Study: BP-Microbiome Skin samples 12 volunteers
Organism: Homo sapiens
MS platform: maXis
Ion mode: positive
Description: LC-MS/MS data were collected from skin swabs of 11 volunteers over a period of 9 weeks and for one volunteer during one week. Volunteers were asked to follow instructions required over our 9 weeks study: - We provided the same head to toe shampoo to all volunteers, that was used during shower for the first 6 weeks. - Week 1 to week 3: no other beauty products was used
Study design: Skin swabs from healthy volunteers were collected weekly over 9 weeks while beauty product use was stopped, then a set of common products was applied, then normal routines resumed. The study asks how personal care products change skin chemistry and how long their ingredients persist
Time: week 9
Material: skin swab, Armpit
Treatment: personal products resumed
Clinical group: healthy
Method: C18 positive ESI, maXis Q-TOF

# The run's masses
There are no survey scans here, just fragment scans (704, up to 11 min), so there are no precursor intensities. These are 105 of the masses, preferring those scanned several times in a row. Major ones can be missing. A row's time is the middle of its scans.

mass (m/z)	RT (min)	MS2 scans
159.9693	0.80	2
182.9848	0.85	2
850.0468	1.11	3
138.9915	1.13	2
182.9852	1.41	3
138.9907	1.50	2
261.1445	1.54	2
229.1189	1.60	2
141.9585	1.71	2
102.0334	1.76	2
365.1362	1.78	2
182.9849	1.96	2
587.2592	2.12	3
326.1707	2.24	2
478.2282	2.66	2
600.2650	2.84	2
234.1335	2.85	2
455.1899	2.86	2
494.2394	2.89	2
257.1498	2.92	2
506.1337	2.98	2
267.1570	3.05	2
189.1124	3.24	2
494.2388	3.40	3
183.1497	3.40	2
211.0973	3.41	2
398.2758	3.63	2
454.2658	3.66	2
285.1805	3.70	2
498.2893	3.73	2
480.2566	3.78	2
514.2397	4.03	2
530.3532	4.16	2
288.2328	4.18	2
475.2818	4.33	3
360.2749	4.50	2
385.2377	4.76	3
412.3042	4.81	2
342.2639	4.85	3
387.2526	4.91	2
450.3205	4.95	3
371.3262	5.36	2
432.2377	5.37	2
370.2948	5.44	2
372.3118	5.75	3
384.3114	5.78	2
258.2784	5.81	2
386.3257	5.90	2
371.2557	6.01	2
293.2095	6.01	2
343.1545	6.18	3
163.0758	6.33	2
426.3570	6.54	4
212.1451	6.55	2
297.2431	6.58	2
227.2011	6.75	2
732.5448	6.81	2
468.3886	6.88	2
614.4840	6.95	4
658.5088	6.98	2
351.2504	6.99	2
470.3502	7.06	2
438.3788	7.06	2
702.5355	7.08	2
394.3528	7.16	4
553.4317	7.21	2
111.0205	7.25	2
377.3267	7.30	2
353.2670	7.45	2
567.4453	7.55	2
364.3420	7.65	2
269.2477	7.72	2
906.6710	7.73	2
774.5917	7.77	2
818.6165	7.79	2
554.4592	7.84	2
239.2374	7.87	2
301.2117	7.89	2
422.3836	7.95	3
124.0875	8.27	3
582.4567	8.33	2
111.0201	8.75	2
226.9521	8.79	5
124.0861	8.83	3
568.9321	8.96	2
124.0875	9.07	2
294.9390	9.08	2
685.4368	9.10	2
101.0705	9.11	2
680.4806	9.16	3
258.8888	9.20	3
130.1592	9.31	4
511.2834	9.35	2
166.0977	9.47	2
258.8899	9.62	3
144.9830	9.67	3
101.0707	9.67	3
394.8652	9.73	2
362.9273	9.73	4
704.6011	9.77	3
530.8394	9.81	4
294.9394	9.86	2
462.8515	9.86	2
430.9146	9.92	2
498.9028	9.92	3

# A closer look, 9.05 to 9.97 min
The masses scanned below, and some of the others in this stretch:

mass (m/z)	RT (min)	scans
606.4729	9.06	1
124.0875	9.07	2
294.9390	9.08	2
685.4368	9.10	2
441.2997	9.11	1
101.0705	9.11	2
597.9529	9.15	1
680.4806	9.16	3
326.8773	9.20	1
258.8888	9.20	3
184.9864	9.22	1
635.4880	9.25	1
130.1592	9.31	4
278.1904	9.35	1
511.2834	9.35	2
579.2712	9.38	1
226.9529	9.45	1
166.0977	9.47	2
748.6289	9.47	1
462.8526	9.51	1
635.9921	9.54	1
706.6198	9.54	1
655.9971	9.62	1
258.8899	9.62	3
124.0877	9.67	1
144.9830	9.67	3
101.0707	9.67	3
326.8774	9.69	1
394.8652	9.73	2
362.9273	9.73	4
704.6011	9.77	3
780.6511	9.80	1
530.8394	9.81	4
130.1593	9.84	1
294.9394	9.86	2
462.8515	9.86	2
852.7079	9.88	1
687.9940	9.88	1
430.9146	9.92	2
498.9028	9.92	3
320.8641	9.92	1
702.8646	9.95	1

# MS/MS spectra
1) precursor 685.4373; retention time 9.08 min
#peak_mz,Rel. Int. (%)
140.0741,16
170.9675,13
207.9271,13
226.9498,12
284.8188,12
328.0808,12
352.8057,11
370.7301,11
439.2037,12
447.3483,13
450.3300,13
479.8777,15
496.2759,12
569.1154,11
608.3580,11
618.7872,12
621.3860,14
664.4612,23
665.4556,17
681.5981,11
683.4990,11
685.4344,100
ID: Best ion formula, uncertain: C42H63NaO4P+. Another ion of the same compound would help confirm this. Some main peaks are unassigned, so the spectrum may be mixed.

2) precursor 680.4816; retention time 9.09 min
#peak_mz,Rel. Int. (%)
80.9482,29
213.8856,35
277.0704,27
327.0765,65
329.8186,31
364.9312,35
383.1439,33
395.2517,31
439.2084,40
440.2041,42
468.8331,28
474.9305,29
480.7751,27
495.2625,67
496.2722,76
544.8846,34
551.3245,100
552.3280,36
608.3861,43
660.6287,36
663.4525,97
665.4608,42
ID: Best ion formula, uncertain: C42H67NO4P+. A better scan would help confirm this.

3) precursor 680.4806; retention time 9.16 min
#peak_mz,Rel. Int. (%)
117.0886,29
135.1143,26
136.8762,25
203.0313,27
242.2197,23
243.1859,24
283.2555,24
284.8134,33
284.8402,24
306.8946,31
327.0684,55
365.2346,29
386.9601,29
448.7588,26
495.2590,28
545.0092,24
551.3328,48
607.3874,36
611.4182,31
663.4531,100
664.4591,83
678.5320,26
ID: Best ion formula, uncertain: C42H67NO4P+. A better scan would help confirm this. Some main peaks are unassigned, so the spectrum may be mixed.

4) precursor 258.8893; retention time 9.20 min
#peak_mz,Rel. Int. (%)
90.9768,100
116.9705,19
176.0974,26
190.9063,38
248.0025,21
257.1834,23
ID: Reads as inorganic or metal-containing ion.

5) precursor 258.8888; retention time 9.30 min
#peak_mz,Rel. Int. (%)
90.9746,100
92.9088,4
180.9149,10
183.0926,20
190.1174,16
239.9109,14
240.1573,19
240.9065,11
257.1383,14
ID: Reads as inorganic or metal-containing ion. A better scan would help confirm this.

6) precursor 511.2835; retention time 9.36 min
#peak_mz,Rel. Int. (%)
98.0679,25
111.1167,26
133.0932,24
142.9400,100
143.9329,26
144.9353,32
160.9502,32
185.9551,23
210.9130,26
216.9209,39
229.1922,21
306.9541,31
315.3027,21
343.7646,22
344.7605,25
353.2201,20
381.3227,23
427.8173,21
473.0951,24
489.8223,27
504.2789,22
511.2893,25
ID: By mass alone: 111.1167 C8H15+.

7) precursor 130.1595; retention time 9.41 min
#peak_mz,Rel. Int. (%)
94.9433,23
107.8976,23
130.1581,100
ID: Best ion formula, uncertain: C8H20N+. A better scan would help confirm this.

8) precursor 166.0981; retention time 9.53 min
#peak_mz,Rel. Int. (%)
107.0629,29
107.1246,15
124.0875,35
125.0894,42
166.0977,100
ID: The ion is C8H12N3O+. A better scan would help confirm this.

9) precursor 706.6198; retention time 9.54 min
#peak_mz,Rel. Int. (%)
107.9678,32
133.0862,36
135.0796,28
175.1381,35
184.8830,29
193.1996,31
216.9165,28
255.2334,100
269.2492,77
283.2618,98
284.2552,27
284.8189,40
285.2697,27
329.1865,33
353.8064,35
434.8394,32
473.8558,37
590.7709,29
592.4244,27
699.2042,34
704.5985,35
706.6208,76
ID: Candidate ion formulas, none certain: C40H84NO8+ 0.18.

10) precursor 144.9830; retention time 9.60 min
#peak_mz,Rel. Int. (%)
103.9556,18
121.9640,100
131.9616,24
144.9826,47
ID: Reads as chromium adduct ion (CrC2H7NO3+).

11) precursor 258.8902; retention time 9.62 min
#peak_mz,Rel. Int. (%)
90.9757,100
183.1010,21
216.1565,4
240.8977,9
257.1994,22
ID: Reads as inorganic or metal-containing ion. A better scan would help confirm this.

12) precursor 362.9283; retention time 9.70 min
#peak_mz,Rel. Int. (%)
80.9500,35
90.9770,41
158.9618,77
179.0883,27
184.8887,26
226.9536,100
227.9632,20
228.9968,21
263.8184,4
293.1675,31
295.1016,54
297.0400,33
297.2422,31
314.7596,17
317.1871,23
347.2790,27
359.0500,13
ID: Reads as salt cluster ion. A better scan would help confirm this.

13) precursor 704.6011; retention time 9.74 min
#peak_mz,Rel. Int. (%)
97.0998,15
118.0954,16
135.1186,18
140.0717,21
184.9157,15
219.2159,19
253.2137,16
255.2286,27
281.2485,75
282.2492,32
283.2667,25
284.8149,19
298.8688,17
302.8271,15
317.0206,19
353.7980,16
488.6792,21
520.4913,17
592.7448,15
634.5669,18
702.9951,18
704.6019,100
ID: By mass alone: 140.0717 C7H10NO2+, 97.0998 C7H13+.

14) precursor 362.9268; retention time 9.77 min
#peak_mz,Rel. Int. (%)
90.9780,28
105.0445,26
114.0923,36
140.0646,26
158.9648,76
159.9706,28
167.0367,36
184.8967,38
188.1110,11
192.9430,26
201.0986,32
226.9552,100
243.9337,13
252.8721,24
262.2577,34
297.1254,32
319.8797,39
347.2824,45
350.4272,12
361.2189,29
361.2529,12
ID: Reads as salt cluster ion. A better scan would help confirm this.

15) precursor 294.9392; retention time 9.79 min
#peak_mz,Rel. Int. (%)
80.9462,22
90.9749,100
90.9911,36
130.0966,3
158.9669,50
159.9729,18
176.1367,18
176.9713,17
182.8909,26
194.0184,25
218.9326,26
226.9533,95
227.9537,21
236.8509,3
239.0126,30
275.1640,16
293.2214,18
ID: Reads as salt cluster ion. A better scan would help confirm this.

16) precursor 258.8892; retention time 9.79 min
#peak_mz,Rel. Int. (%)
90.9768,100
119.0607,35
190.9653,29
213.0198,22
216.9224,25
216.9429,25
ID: Best ion formula, uncertain: C7H3Cl4O2+. A better scan would help confirm this. Some main peaks are unassigned, so the spectrum may be mixed.

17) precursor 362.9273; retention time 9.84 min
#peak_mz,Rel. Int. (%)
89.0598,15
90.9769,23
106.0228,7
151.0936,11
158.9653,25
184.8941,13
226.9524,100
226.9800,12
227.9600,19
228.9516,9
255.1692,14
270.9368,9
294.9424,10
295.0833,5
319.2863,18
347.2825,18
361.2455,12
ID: Reads as salt cluster ion. A better scan would help confirm this.

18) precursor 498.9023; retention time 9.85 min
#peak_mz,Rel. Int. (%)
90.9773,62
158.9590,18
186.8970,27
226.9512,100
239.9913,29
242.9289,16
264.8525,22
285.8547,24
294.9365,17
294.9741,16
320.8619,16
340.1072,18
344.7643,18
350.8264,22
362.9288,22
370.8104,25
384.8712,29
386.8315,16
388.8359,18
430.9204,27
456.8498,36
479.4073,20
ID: Reads as salt cluster ion. A better scan would help confirm this.

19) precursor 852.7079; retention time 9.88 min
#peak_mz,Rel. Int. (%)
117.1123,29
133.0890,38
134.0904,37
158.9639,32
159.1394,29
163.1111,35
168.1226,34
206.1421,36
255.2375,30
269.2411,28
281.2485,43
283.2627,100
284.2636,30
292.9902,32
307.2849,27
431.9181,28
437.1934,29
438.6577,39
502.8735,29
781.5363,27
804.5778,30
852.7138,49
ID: Best ion formula, uncertain: C54H94NO6+. Some main peaks are unassigned, so the spectrum may be mixed.

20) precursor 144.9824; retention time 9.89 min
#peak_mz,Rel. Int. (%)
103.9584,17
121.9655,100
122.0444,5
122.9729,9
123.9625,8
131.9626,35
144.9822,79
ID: Best ion formula, uncertain: C5H2N2NaS+. A better scan would help confirm this. Some main peaks are unassigned, so the spectrum may be mixed.

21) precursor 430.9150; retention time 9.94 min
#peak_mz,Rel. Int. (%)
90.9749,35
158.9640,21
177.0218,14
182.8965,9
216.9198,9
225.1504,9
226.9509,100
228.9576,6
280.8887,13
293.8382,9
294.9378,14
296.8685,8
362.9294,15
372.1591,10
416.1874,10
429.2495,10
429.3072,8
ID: Reads as salt cluster ion.

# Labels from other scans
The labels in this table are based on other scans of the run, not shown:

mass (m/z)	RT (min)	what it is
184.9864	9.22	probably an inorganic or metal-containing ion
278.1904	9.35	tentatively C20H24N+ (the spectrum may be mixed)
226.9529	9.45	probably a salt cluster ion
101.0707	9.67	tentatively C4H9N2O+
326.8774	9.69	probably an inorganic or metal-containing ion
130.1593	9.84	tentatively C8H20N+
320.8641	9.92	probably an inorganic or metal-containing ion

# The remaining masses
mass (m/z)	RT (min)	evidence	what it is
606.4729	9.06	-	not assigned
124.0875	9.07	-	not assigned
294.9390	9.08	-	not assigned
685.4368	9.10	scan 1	tentatively C42H63NaO4P+ (the spectrum may be mixed)
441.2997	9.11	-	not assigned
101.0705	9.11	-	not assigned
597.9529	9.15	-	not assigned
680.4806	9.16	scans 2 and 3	tentatively C42H67NO4P+
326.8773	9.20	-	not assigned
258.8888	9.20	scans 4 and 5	probably an inorganic or metal-containing ion
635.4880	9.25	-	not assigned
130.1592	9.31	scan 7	tentatively C8H20N+
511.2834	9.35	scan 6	not assigned
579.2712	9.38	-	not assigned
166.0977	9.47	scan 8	probably C8H12N3O+
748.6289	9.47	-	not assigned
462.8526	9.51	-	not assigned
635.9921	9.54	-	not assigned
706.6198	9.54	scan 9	not assigned
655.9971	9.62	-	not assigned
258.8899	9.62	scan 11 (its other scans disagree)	probably an inorganic or metal-containing ion
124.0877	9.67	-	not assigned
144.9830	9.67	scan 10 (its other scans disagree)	probably a chromium adduct ion
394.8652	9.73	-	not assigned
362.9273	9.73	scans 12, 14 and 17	probably a salt cluster ion
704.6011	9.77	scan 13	not assigned
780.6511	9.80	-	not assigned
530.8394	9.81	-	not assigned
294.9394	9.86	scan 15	probably a salt cluster ion
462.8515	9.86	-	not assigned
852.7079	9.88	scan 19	tentatively C54H94NO6+ (the spectrum may be mixed)
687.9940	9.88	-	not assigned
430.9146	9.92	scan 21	probably a salt cluster ion
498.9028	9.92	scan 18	probably a salt cluster ion
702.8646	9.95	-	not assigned